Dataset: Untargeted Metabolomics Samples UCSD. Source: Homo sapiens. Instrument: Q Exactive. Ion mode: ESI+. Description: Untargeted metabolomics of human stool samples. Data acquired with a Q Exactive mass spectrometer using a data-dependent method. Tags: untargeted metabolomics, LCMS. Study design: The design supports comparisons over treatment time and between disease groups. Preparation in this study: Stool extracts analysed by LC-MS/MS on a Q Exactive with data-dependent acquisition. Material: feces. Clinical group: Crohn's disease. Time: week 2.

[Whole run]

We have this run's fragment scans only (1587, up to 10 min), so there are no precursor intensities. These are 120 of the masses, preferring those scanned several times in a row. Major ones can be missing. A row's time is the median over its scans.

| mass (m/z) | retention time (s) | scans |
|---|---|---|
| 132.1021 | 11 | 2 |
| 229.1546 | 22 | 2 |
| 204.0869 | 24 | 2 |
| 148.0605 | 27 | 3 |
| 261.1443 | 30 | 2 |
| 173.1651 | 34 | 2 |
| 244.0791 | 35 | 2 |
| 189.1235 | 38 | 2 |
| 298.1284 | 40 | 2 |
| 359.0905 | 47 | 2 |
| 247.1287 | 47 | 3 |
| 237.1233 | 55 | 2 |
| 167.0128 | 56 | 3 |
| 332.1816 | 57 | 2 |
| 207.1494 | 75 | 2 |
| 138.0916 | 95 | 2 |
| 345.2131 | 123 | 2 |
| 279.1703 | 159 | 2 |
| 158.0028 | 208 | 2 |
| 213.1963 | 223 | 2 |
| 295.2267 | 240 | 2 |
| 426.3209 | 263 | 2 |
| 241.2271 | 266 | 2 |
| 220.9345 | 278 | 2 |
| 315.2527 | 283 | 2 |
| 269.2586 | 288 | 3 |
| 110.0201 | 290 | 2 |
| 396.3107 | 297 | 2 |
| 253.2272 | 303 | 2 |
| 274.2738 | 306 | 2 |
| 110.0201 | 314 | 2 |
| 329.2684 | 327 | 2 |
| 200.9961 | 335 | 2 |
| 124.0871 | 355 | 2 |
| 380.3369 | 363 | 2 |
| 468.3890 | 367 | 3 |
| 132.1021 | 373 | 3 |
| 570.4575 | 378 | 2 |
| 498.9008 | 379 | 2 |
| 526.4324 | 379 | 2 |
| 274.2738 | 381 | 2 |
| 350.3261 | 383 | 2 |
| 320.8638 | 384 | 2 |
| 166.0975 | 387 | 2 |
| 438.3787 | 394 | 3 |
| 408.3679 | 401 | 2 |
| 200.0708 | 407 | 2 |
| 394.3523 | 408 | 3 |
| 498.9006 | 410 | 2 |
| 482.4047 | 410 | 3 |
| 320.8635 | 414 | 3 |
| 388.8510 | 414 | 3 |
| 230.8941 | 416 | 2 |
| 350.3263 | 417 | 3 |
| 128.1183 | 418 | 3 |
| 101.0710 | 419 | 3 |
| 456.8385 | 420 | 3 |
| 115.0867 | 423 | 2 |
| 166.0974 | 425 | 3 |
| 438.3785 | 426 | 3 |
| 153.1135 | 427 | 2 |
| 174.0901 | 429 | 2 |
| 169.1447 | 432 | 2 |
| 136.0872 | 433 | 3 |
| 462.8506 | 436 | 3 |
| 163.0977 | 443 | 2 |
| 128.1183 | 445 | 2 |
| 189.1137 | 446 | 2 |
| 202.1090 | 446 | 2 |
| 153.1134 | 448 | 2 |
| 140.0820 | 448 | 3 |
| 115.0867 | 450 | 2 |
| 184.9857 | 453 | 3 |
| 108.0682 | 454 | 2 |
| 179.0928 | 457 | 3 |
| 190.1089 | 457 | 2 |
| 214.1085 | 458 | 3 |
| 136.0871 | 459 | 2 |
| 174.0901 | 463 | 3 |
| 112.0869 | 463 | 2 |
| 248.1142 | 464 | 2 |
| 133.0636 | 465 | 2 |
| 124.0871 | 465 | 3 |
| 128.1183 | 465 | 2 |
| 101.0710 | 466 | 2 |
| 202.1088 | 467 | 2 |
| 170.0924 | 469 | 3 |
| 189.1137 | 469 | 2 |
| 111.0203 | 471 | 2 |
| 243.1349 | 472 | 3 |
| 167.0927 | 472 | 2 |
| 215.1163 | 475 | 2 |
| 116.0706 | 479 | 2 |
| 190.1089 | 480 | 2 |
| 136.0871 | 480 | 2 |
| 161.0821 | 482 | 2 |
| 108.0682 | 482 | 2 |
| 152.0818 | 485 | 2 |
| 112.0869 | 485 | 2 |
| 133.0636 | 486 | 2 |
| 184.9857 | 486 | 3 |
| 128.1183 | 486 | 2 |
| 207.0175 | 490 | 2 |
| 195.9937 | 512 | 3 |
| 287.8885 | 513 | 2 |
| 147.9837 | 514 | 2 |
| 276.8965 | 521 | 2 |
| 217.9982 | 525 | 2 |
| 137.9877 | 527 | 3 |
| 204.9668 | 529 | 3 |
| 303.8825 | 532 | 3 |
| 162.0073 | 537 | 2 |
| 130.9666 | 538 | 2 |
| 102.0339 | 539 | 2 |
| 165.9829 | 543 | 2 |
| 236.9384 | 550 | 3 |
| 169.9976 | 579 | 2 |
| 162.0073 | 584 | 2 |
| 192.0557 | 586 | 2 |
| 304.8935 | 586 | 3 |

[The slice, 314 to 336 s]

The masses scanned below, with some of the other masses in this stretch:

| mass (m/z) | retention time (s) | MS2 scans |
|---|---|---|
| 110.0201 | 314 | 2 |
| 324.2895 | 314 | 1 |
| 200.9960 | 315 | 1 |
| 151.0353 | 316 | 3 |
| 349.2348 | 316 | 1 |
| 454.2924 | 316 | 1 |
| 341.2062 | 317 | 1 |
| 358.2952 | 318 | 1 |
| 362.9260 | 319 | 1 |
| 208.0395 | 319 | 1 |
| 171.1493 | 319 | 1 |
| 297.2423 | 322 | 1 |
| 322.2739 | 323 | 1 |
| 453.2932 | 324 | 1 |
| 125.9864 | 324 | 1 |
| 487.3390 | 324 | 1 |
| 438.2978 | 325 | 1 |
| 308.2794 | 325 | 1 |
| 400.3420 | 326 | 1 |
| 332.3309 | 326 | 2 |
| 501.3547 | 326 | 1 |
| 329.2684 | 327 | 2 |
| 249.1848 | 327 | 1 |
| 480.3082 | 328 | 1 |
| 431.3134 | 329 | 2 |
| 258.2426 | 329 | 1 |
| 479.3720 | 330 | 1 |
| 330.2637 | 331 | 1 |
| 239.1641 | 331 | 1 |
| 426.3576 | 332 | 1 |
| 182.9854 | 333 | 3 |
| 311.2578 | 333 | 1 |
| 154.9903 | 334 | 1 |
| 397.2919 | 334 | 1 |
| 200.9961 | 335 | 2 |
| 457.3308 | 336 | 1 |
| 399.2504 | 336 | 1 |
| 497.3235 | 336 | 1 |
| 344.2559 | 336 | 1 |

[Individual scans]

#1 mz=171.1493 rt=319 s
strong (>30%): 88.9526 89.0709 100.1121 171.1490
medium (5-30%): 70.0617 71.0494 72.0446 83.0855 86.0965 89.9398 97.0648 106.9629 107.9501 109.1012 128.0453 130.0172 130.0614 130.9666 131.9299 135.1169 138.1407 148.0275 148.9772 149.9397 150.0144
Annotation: Tentative composition C9H19N2O+.

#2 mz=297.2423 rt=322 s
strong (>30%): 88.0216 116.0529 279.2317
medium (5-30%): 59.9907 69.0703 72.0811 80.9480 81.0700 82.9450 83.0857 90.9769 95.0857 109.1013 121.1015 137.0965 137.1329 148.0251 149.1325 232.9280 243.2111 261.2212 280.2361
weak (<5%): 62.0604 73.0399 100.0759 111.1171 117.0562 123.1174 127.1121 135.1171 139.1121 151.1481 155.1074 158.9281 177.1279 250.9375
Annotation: Ion formula C18H33O3+; adduct and structure open. Much of the strong signal is not assigned to this ion.

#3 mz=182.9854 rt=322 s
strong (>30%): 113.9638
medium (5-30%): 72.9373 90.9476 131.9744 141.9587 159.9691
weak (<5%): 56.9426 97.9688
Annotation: Reads as inorganic or metal-containing ion. Estimated probability 0.80.

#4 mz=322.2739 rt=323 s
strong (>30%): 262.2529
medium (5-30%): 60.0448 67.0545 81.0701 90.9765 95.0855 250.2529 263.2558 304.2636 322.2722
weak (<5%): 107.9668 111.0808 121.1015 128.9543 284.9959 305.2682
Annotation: Tentatively the lipid Cer 20:2;O2 (C20H37NO3, [M+H-H2O]+). Estimated probability 0.72.
Peaks:
m/z 322.2722 C20H36NO2+ (precursor)
m/z 304.2636 C20H34NO+
m/z 262.2529 C18H32N+
m/z 250.2529 C17H32N+
m/z 121.1015 C9H13+
m/z 95.0855 C7H11+
m/z 81.0701 C6H9+
m/z 67.0545 C5H7+
m/z 60.0448 C2H6NO+

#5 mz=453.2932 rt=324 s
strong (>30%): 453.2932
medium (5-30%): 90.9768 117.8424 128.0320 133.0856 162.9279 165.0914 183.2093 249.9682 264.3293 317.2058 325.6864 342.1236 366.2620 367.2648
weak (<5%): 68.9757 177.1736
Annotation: Tentative composition C22H42N2NaO6+.

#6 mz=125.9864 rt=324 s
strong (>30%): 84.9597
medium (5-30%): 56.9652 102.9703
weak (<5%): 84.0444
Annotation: Reads as calcium adduct ion (CaC3H4NO2+). Estimated probability 0.65.

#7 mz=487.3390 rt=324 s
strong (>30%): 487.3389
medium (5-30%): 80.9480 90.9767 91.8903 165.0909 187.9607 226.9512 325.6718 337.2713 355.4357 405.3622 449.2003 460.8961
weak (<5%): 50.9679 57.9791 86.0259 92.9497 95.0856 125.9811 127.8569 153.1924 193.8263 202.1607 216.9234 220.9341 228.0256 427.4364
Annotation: Tentative composition C28H48NaO5+. Another ion of the same compound would help confirm this.

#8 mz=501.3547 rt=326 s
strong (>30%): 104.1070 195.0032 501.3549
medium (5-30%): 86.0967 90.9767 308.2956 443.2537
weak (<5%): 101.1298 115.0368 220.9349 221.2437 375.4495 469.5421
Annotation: Ion formula C29H50NaO5+; adduct and structure open. Another ion of the same compound would help confirm this. Much of the strong signal is not assigned to this ion.

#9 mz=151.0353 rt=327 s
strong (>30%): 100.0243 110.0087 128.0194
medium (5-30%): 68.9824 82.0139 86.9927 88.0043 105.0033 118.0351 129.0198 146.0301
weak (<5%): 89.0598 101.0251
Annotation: Reads as magnesium adduct ion (MgC5H7N2O2+). Estimated probability 0.79.

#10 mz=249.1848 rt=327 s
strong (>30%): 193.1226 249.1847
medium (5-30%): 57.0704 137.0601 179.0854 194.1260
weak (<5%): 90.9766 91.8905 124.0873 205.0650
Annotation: [M+H]+ of C16H24O2; best candidate, uncertain: 3',5'-Bis(tert-butyl)-4'-hydroxyacetophenone, CC(=O)c1cc(C(C)(C)C)c(O)c(C(C)(C)C)c1. A better scan would help confirm this. Estimated probability 0.63.
Peaks:
m/z 249.1847 C16H25O2+ (precursor)
m/z 193.1226 C12H17O2+
m/z 137.0601 C8H9O2+
m/z 57.0704 C4H9+
Candidates for C16H24O2 [M+H]+, with the chance of each:
3',5'-Bis(tert-butyl)-4'-hydroxyacetophenone, CC(=O)c1cc(C(C)(C)C)c(O)c(C(C)(C)C)c1 (63%)
3,5-ditert-butyl-2-methoxybenzaldehyde, COc1c(C=O)cc(C(C)(C)C)cc1C(C)(C)C (4%)
not listed (33%)

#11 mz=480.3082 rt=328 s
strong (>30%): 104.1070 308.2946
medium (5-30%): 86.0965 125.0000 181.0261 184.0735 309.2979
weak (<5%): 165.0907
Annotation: Tentatively GP-NAE 18:1, CCCCCCCCC=CCCCCCCCC(=O)NCCOP(=O)(O)OCC(O)CO or a related isomer (C23H46NO7P, [M+H]+). Estimated probability 0.59. Class: Glycerophospholipids.
Peaks:
m/z 308.2946 C20H38NO+
m/z 184.0735 C5H15NO4P+
m/z 181.0261 C5H10O5P+
m/z 165.0907 C10H13O2+
m/z 125.0000 C2H6O4P+
m/z 104.1070 C5H14NO+
m/z 86.0965 C5H12N+

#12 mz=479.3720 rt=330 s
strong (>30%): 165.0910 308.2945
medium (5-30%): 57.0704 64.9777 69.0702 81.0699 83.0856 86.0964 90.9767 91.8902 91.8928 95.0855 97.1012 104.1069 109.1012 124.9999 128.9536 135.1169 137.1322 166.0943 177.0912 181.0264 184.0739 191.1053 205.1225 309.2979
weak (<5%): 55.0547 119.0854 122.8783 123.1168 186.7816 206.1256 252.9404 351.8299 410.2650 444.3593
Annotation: Low-mass fragments fit 137.1322 C10H17+, 135.1169 C10H15+, 109.1012 C8H13+, 104.1069 C5H14NO+, 97.1012 C7H13+, 95.0855 C7H11+, 86.0964 C5H12N+, 83.0856 C6H11+, 81.0699 C6H9+, 69.0702 C5H9+, 57.0704 C4H9+. Often a marker: 104.1069 (choline); isomers are possible. No formula scored well. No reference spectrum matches.

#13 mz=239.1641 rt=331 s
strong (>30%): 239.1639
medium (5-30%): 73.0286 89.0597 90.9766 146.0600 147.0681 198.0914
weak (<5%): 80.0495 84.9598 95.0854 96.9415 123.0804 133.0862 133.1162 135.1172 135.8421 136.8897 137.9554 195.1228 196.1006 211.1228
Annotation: Ion formula C14H23O3+; adduct and structure open. A better scan would help confirm this.

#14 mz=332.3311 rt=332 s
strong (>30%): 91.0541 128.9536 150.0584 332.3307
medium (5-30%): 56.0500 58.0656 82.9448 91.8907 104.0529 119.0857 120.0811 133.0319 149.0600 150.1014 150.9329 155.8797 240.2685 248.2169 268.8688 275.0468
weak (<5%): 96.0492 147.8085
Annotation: Ion formula C23H42N+; adduct and structure open.

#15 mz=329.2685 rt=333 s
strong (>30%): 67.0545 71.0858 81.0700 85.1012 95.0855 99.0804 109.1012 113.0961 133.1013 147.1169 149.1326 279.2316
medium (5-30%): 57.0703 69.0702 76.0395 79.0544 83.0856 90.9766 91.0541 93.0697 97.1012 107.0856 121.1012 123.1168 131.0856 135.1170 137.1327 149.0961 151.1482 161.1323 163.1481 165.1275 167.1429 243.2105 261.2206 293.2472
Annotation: Tentatively the lipid FA 18:1;O2 methyl ester (C19H36O4, [M+H]+). Estimated probability 0.58.
Peaks:
m/z 293.2472 C19H33O2+
m/z 279.2316 C18H31O2+
m/z 261.2206 C18H29O+
m/z 243.2105 C18H27+
m/z 167.1429 C11H19O+
m/z 165.1275 C11H17O+
m/z 163.1481 C12H19+
m/z 161.1323 C12H17+
m/z 151.1482 C11H19+
m/z 149.1326 C11H17+
m/z 149.0961 C10H13O+
m/z 147.1169 C11H15+
m/z 137.1327 C10H17+
m/z 135.1170 C10H15+
m/z 133.1013 C10H13+
m/z 131.0856 C10H11+
m/z 123.1168 C9H15+
m/z 121.1012 C9H13+
m/z 113.0961 C7H13O+
m/z 109.1012 C8H13+
m/z 107.0856 C8H11+
m/z 99.0804 C6H11O+
m/z 97.1012 C7H13+
m/z 95.0855 C7H11+
m/z 93.0697 C7H9+
m/z 91.0541 C7H7+
m/z 85.1012 C6H13+
m/z 83.0856 C6H11+
m/z 81.0700 C6H9+
m/z 79.0544 C6H7+
m/z 71.0858 C5H11+
m/z 69.0702 C5H9+
m/z 67.0545 C5H7+
m/z 57.0703 C4H9+

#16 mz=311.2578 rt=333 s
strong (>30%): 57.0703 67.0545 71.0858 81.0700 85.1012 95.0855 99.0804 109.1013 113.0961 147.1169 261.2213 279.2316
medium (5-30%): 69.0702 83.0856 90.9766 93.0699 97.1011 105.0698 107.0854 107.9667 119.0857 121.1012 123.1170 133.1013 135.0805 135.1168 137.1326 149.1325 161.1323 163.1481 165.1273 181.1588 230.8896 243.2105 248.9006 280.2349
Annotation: Tentatively the lipid FA 18:2;O methyl ester (C19H34O3, [M+H]+). Estimated probability 0.63.
Peaks:
m/z 279.2316 C18H31O2+
m/z 261.2213 C18H29O+
m/z 243.2105 C18H27+
m/z 181.1588 C12H21O+
m/z 165.1273 C11H17O+
m/z 163.1481 C12H19+
m/z 161.1323 C12H17+
m/z 149.1325 C11H17+
m/z 147.1169 C11H15+
m/z 137.1326 C10H17+
m/z 135.1168 C10H15+
m/z 135.0805 C9H11O+
m/z 133.1013 C10H13+
m/z 123.1170 C9H15+
m/z 121.1012 C9H13+
m/z 119.0857 C9H11+
m/z 113.0961 C7H13O+
m/z 109.1013 C8H13+
m/z 107.0854 C8H11+
m/z 105.0698 C8H9+
m/z 99.0804 C6H11O+
m/z 97.1011 C7H13+
m/z 95.0855 C7H11+
m/z 93.0699 C7H9+
m/z 85.1012 C6H13+
m/z 83.0856 C6H11+
m/z 81.0700 C6H9+
m/z 71.0858 C5H11+
m/z 69.0702 C5H9+
m/z 67.0545 C5H7+
m/z 57.0703 C4H9+

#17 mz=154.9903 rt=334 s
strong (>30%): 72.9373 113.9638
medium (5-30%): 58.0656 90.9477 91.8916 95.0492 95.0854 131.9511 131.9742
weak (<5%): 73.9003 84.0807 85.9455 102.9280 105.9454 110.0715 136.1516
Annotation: Reads as inorganic or metal-containing ion. Estimated probability 0.80.

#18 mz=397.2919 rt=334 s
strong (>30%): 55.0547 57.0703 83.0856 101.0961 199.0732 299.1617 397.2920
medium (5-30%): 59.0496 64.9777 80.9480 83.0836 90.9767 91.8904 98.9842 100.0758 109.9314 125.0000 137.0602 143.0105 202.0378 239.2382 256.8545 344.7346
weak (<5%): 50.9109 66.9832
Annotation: Low-mass fragments fit 137.0602 C8H9O2+, 101.0961 C6H13O+, 100.0758 C5H10NO+, 83.0856 C6H11+, 59.0496 C3H7O+, 57.0703 C4H9+, 55.0547 C4H7+. Tentative formulas, best first: C21H42NaO5+, score 0.10. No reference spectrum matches.

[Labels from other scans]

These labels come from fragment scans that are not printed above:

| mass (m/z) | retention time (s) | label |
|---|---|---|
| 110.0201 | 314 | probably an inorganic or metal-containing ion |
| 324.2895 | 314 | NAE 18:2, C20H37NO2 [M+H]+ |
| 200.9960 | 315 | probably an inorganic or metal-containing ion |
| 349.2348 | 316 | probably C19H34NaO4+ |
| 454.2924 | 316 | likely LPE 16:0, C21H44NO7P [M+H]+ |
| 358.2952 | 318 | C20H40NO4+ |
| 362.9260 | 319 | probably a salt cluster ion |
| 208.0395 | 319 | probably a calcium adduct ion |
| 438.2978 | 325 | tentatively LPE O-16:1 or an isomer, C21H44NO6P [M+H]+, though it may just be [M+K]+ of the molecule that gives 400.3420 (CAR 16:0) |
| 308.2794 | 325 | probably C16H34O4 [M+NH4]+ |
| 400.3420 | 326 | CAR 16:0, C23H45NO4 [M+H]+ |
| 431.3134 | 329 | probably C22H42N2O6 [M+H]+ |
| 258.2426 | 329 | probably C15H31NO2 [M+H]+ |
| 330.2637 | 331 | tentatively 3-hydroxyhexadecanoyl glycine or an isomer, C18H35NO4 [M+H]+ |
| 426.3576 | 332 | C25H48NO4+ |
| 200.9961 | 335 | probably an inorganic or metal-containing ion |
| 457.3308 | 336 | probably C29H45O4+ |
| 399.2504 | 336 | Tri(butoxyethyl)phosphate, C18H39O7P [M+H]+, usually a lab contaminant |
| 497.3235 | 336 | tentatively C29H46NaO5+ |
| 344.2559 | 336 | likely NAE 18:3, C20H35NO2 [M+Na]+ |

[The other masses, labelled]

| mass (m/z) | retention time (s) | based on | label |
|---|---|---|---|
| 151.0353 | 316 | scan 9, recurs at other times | probably a magnesium adduct ion (perhaps background, or a peak's tail) |
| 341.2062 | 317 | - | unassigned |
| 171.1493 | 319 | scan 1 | tentatively C9H19N2O+ |
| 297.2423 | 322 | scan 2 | probably C18H33O3+ (the spectrum may be mixed) |
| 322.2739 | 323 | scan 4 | tentatively Cer 20:2;O2, C20H37NO3 [M+H-H2O]+ |
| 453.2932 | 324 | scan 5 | tentatively C22H42N2NaO6+ |
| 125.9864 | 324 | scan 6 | probably a calcium adduct ion |
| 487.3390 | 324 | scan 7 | tentatively C28H48NaO5+ |
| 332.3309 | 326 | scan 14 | probably C23H42N+ |
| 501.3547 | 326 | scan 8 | probably C29H50NaO5+ (the spectrum may be mixed) |
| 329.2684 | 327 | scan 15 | tentatively FA 18:1;O2 methyl ester, C19H36O4 [M+H]+ |
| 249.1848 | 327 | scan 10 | tentatively 3',5'-Bis(tert-butyl)-4'-hydroxyacetophenone, C16H24O2 [M+H]+, usually a lab contaminant |
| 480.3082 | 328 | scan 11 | tentatively GP-NAE 18:1 or an isomer, C23H46NO7P [M+H]+ |
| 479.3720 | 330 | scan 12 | unassigned |
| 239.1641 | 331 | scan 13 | probably C14H23O3+ |
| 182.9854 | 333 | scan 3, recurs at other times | probably an inorganic or metal-containing ion (perhaps background, or a peak's tail) |
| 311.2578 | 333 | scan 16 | tentatively FA 18:2;O methyl ester, C19H34O3 [M+H]+ |
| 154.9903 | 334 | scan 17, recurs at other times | probably an inorganic or metal-containing ion (perhaps background, or a peak's tail) |
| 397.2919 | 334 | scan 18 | unassigned |